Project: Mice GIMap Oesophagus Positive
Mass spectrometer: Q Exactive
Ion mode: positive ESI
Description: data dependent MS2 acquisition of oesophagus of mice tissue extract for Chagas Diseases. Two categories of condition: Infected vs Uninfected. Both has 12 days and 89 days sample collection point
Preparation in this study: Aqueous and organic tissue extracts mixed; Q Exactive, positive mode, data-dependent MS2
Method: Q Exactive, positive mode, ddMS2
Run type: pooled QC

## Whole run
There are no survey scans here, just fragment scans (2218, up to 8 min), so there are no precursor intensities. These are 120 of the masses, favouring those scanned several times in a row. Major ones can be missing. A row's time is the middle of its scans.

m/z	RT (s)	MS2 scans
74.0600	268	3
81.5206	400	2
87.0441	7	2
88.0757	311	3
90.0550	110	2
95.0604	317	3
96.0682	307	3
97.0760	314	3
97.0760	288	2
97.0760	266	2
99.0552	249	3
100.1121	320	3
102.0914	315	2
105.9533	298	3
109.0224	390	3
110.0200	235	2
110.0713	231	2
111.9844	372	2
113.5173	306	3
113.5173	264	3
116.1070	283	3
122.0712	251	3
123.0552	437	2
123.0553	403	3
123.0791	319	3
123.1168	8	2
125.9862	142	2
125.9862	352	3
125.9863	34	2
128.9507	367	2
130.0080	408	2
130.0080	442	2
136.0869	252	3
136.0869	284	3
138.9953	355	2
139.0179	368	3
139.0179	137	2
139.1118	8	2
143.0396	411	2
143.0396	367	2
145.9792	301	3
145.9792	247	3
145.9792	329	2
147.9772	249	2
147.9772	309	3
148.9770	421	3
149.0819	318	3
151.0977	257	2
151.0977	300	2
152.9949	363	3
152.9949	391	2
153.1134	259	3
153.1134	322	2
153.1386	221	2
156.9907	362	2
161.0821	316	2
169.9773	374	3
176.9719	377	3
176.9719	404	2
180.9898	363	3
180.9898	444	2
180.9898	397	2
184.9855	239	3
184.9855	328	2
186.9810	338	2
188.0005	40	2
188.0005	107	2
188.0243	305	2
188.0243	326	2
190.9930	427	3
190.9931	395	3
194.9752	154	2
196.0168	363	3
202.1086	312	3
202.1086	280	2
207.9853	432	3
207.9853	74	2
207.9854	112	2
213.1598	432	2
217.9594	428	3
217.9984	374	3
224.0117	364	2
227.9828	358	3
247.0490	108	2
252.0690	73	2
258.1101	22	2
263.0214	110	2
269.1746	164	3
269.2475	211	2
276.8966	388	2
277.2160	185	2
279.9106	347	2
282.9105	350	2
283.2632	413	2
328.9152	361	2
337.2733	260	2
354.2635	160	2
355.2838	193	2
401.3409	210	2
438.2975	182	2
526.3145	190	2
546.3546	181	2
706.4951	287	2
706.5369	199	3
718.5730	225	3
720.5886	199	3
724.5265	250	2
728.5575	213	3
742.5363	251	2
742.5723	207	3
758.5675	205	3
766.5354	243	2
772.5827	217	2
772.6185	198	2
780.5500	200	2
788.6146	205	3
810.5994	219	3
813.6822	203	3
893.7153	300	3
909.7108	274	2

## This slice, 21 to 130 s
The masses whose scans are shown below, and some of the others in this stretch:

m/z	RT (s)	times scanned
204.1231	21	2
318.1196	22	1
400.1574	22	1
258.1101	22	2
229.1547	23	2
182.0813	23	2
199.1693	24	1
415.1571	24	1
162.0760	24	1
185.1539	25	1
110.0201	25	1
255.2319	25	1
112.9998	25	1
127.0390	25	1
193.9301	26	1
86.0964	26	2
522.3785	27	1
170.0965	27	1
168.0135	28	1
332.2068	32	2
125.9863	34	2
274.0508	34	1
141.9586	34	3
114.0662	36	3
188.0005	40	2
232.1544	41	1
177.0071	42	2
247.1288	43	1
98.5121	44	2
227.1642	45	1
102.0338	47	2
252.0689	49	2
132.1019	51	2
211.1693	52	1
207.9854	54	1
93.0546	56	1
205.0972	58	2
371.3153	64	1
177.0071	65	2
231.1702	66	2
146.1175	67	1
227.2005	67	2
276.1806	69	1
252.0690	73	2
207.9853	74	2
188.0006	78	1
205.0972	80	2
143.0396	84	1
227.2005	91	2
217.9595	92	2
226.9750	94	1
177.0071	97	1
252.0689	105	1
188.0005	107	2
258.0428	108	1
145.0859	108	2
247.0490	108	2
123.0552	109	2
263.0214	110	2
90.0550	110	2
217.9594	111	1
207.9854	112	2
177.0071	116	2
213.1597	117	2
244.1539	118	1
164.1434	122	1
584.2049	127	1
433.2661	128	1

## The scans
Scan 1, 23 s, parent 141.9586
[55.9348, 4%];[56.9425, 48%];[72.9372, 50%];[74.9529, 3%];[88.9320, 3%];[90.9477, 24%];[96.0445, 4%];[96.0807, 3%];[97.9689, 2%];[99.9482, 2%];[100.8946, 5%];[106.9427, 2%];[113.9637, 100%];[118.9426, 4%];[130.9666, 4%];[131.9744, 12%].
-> Likely inorganic or metal-containing ion.

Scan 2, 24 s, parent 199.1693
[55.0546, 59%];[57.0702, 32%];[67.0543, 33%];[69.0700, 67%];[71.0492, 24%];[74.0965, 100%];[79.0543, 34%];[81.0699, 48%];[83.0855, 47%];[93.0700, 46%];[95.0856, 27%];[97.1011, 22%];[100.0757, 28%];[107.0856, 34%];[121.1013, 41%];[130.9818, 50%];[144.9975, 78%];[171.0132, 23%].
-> The ion is C12H23O2+.
Peak assignments:
- 55.0546 C4H7+
- 57.0702 C4H9+
- 67.0543 C5H7+
- 69.0700 C5H9+
- 71.0492 C4H7O+
- 79.0543 C6H7+
- 81.0699 C6H9+
- 83.0855 C6H11+
- 93.0700 C7H9+
- 95.0856 C7H11+
- 97.1011 C7H13+
- 107.0856 C8H11+
- 121.1013 C9H13+

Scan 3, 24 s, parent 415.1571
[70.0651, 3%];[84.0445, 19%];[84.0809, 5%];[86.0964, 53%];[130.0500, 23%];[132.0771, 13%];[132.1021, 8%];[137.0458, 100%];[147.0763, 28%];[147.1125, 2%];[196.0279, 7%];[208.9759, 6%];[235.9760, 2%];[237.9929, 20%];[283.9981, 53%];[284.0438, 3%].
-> Fragments with one fitting formula: 147.0763 C5H11N2O3+, 137.0458 C5H5N4O+, 132.1021 C6H14NO2+, 130.0500 C5H8NO3+, 86.0964 C5H12N+, 84.0809 C5H10N+, 84.0445 C4H6NO+. Possible markers: 86.0964 (leucine or isoleucine immonium), 84.0445 (glutamate or glutamine fragment).

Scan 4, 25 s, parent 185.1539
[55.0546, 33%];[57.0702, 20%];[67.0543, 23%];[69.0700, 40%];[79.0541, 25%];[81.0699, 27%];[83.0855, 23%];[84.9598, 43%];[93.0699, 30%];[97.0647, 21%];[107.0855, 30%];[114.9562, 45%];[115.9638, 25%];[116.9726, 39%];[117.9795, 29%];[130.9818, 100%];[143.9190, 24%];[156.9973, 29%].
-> C11H21O2+; most likely C11H20O2 as [M+H]+. No structure assigned.
Peak assignments:
- 55.0546 C4H7+
- 57.0702 C4H9+
- 67.0543 C5H7+
- 69.0700 C5H9+
- 79.0541 C6H7+
- 81.0699 C6H9+
- 83.0855 C6H11+
- 93.0699 C7H9+
- 97.0647 C6H9O+
- 107.0855 C8H11+

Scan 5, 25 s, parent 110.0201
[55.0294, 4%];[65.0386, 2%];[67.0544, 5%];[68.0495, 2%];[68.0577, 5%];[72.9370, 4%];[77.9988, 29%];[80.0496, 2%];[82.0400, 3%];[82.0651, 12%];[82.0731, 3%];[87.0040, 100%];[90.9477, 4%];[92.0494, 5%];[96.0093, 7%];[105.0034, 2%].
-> Not annotated.

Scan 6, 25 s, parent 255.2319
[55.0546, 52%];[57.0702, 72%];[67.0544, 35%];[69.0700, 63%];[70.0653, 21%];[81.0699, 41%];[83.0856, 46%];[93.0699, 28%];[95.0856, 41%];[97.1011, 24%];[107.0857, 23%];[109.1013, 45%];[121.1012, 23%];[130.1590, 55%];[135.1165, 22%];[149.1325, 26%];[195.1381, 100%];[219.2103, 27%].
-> Mass differences fit 2 H2O to 219.2103. Fragments with one fitting formula: 109.1013 C8H13+, 97.1011 C7H13+, 95.0856 C7H11+, 83.0856 C6H11+, 81.0699 C6H9+, 69.0700 C5H9+, 67.0544 C5H7+, 57.0702 C4H9+, 55.0546 C4H7+.

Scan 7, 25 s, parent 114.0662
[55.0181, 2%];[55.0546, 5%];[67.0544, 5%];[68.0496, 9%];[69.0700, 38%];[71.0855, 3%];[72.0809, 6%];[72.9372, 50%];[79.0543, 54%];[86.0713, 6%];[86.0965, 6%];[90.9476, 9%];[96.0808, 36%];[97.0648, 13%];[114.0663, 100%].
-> The ion is C4H8N3O+.

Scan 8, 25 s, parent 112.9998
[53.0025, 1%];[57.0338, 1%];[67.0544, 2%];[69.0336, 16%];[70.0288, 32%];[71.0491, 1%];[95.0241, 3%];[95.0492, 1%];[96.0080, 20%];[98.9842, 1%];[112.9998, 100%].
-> Unassigned.

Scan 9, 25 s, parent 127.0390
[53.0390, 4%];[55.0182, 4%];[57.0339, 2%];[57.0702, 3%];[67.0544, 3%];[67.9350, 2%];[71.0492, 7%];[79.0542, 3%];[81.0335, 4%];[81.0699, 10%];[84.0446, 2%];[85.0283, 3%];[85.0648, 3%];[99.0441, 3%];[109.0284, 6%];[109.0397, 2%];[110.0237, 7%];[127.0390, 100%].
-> The ion is C6H7O3+.

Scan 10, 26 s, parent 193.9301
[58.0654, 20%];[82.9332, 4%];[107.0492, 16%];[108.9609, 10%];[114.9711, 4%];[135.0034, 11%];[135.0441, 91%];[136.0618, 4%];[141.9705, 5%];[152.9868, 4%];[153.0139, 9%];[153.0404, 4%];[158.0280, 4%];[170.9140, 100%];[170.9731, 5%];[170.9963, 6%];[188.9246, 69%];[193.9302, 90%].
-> Unassigned.

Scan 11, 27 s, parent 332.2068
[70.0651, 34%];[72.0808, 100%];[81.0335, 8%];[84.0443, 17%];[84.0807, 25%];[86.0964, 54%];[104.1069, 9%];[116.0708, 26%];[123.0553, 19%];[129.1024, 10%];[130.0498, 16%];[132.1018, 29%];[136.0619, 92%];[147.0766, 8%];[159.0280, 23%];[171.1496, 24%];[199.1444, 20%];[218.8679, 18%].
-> Fragments with one fitting formula: 171.1496 C9H19N2O+, 136.0619 C5H6N5+, 132.1018 C6H14NO2+, 130.0498 C5H8NO3+, 129.1024 C6H13N2O+, 123.0553 C6H7N2O+, 116.0708 C5H10NO2+, 104.1069 C5H14NO+, 86.0964 C5H12N+, 84.0807 C5H10N+, 84.0443 C4H6NO+, 81.0335 C5H5O+, 72.0808 C4H10N+, 70.0651 C4H8N+. Possible markers: 136.0619 (protonated adenine), 86.0964 (leucine or isoleucine immonium), 84.0807 (lysine or pipecolate immonium).

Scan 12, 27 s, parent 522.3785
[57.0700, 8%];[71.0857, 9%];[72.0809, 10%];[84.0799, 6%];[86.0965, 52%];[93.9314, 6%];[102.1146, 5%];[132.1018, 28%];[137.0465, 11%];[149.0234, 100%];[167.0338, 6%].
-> Fragments with one fitting formula: 132.1018 C6H14NO2+, 86.0965 C5H12N+, 72.0809 C4H10N+, 71.0857 C5H11+, 57.0700 C4H9+. Possible markers: 86.0965 (leucine or isoleucine immonium).

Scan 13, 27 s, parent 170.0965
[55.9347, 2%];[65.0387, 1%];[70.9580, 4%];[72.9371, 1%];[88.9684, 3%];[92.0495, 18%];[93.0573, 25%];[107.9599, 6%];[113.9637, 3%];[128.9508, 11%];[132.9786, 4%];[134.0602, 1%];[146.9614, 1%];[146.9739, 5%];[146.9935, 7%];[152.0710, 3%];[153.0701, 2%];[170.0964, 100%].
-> The ion is C12H12N+.

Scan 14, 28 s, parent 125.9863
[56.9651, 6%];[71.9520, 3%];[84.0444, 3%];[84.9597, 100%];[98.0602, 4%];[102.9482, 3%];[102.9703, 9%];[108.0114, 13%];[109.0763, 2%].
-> Likely calcium adduct ion: CaC3H4NO2+.

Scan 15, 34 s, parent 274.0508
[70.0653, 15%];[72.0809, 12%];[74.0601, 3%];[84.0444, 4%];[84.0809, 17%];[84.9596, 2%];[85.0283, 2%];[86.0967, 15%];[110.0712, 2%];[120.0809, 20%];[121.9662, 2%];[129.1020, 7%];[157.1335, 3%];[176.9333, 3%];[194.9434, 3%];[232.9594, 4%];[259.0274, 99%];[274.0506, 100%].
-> Tentative formulas, best first: C11H14Cl2N3O+, score 0.51; C12H13NNaO3S+, score 0.12. If right, neutral C11H13Cl2N3O, [M+H]+. If C11H14Cl2N3O+: assigned ions: 129.1020 C6H13N2O+, 120.0809 C8H10N+, 86.0967 C5H12N+, 84.0809 C5H10N+, 72.0809 C4H10N+, 70.0653 C4H8N+.

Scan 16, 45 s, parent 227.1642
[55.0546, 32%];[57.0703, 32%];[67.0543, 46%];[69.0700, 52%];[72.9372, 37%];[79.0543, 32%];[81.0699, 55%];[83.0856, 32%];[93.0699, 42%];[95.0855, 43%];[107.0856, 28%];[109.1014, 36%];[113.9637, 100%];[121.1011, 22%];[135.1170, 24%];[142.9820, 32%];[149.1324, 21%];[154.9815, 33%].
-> Fragments with one fitting formula: 149.1324 C11H17+, 135.1170 C10H15+, 121.1011 C9H13+, 109.1014 C8H13+, 107.0856 C8H11+, 95.0855 C7H11+, 93.0699 C7H9+, 83.0856 C6H11+, 81.0699 C6H9+, 79.0543 C6H7+, 69.0700 C5H9+, 67.0543 C5H7+, 57.0703 C4H9+, 55.0546 C4H7+.

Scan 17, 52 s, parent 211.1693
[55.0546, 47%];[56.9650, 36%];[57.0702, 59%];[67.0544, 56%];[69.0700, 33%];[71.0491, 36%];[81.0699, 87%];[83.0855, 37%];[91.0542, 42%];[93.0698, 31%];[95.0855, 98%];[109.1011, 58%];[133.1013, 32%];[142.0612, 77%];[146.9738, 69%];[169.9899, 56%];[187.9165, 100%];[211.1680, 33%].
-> The ion is C13H23O2+.
Peak assignments:
- 55.0546 C4H7+
- 57.0702 C4H9+
- 67.0544 C5H7+
- 69.0700 C5H9+
- 71.0491 C4H7O+
- 81.0699 C6H9+
- 83.0855 C6H11+
- 91.0542 C7H7+
- 93.0698 C7H9+
- 95.0855 C7H11+
- 109.1011 C8H13+
- 133.1013 C10H13+
- 211.1680 C13H23O2+ (precursor)

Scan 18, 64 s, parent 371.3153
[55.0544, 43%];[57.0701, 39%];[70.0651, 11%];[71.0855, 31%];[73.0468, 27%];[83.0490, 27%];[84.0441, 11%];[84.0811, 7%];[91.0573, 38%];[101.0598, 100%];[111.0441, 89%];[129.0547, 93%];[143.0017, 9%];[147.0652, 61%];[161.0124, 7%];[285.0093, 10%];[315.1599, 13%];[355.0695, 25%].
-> Fragments with one fitting formula: 147.0652 C6H11O4+, 129.0547 C6H9O3+, 111.0441 C6H7O2+, 101.0598 C5H9O2+, 84.0811 C5H10N+, 84.0441 C4H6NO+, 83.0490 C5H7O+, 71.0855 C5H11+, 70.0651 C4H8N+, 57.0701 C4H9+, 55.0544 C4H7+.

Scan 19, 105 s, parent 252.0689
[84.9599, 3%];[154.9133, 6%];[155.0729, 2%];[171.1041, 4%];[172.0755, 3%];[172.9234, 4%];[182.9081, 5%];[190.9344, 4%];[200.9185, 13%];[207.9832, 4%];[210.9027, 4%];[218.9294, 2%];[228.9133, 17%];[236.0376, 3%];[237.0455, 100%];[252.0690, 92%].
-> [M+H]+ of C12H13NO3S; a weak lead is Dansyl acid, CN(C)c1cccc2c(S(=O)(=O)O)cccc12 or something close to it. Likely class: Naphthalenes.
Peak assignments:
- 237.0455 C11H11NO3S+•
- 252.0690 C12H14NO3S+ (precursor)
Structure candidates for C12H13NO3S [M+H]+, most likely first:
- Dansyl acid, CN(C)c1cccc2c(S(=O)(=O)O)cccc12 0.32
- 5-(dimethylamino)-2-naphthalenesulfonic acid, CN(C)c1cccc2cc(S(=O)(=O)O)ccc12 0.12
- 6-(dimethylamino)naphthalene-2-sulfonic acid, CN(C)c1ccc2cc(S(=O)(=O)O)ccc2c1 0.03
- none of these 0.53

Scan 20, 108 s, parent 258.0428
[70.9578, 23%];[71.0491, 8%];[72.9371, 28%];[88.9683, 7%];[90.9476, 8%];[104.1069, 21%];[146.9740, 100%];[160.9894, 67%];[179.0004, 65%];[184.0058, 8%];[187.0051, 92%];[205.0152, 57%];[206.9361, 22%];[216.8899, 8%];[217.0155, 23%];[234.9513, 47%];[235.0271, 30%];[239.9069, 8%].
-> Likely iron adduct ion: FeC9H16NO4+.

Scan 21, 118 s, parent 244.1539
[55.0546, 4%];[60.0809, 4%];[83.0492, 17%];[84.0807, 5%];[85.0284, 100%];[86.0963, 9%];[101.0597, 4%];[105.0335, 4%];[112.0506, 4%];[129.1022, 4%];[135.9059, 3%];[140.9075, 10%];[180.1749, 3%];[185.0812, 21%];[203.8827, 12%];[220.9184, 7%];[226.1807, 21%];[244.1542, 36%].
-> Level 3: CAR 5:1 | C12H21NO4 | [M+H]+.
Peak assignments:
- 60.0809 C3H10N+
- 83.0492 C5H7O+
- 84.0807 C5H10N+
- 85.0284 C4H5O2+
- 86.0963 C5H12N+
- 185.0812 C9H13O4+
- 244.1542 C12H22NO4+ (precursor)

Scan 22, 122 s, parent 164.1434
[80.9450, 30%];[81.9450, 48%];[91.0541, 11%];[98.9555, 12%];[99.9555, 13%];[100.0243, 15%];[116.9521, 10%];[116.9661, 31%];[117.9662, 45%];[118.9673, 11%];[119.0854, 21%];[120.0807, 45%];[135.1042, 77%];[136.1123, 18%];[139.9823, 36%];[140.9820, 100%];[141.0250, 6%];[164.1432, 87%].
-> C11H18N+; most likely C11H17N as [M+H]+. No structure assigned. Some main peaks are unassigned, so the spectrum may be mixed.

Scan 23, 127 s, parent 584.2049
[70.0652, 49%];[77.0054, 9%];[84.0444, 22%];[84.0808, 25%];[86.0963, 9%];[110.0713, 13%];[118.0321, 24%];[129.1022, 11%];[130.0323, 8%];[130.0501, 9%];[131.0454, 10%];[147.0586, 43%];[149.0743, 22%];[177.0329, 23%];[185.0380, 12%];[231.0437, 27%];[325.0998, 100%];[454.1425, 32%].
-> C21H38N5O10S2+; most likely C21H37N5O10S2 as [M+H]+. No structure assigned.
Peak assignments:
- 70.0652 C4H8N+
- 77.0054 C2H5OS+
- 84.0444 C4H6NO+
- 84.0808 C5H10N+
- 86.0963 C5H12N+
- 110.0713 C5H8N3+
- 118.0321 C4H8NOS+
- 129.1022 C6H13N2O+
- 130.0323 C5H8NOS+
- 130.0501 C5H8NO3+
- 131.0454 C4H7N2O3+
- 147.0586 C5H11N2OS+
- 149.0743 C5H13N2OS+
- 454.1425 C15H28N5O7S2+
Structure candidates for C21H37N5O10S2 [M+H]+, most likely first:
- CC(C)(CO)C(O)C(=O)NCCC(=O)NCCSSCC(NC(=O)CCC(N)C(=O)O)C(=O)NCC(=O)O (in silico) 0.23
- none of these 0.77

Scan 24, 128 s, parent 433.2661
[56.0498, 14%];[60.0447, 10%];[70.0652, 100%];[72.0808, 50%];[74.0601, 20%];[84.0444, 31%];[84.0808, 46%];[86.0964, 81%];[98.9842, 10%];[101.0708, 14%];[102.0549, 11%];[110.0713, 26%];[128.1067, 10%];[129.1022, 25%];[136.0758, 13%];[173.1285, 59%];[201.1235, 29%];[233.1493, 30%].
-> Best ion formula, uncertain: C19H37N4O7+. A better scan would help confirm this.
Peak assignments:
- 56.0498 C3H6N+
- 60.0447 C2H6NO+
- 70.0652 C4H8N+
- 72.0808 C4H10N+
- 74.0601 C3H8NO+
- 84.0444 C4H6NO+
- 84.0808 C5H10N+
- 86.0964 C5H12N+
- 101.0708 C4H9N2O+
- 102.0549 C4H8NO2+
- 110.0713 C5H8N3+
- 128.1067 C7H14NO+
- 129.1022 C6H13N2O+
- 136.0758 C8H10NO+
- 173.1285 C8H17N2O2+
- 201.1235 C9H17N2O3+
- 233.1493 C10H21N2O4+

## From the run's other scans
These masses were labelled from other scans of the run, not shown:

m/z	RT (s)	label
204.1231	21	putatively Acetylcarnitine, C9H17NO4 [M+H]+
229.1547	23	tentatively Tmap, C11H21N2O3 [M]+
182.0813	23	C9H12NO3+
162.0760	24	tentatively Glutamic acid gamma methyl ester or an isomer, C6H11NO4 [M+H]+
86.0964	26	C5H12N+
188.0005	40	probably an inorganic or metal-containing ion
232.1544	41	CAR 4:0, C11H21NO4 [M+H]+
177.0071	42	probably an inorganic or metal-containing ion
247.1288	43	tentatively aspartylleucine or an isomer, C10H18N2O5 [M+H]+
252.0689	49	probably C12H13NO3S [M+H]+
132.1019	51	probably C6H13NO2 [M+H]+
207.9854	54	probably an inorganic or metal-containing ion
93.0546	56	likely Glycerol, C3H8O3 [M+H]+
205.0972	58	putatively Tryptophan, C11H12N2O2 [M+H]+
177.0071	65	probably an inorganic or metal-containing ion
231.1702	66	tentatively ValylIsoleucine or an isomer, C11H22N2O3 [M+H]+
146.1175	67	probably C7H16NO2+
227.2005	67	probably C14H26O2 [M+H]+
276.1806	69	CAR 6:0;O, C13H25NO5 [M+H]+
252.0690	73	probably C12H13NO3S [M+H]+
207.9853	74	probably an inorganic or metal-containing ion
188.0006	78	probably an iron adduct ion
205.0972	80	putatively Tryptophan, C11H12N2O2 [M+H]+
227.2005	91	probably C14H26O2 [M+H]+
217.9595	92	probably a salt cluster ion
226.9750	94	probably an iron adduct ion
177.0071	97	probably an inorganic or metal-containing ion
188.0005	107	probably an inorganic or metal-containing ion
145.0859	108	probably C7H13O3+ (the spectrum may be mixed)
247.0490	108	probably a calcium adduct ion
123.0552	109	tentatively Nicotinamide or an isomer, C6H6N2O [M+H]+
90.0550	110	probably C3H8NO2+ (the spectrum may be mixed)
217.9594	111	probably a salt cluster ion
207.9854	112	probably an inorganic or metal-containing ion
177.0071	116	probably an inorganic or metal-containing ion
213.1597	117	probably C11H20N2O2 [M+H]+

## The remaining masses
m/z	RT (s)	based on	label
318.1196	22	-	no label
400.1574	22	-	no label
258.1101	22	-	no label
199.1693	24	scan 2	C12H23O2+
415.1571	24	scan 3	no label
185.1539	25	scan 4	probably C11H20O2 [M+H]+
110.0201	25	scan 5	no label
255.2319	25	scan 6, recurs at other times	no label (perhaps background, or a peak's tail)
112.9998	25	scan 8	no label
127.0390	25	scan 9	probably C6H7O3+
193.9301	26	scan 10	no label
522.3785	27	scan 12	no label
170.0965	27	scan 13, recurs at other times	probably C12H12N+ (perhaps background, or a peak's tail)
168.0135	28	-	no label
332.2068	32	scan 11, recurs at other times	no label (perhaps background, or a peak's tail)
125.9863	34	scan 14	probably a calcium adduct ion
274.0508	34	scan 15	no label
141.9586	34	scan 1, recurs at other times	probably an inorganic or metal-containing ion (perhaps background, or a peak's tail)
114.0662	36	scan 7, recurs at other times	probably C4H8N3O+ (perhaps background, or a peak's tail)
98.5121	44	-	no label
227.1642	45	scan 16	no label
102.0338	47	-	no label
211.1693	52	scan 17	C13H23O2+
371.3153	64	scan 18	no label
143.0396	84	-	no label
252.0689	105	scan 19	tentatively Dansyl acid or an isomer, C12H13NO3S [M+H]+
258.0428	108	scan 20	probably an iron adduct ion
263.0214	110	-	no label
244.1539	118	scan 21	CAR 5:1, C12H21NO4 [M+H]+
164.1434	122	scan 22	probably C11H17N [M+H]+ (the spectrum may be mixed)
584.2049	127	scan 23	probably C21H37N5O10S2 [M+H]+
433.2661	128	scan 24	tentatively C19H37N4O7+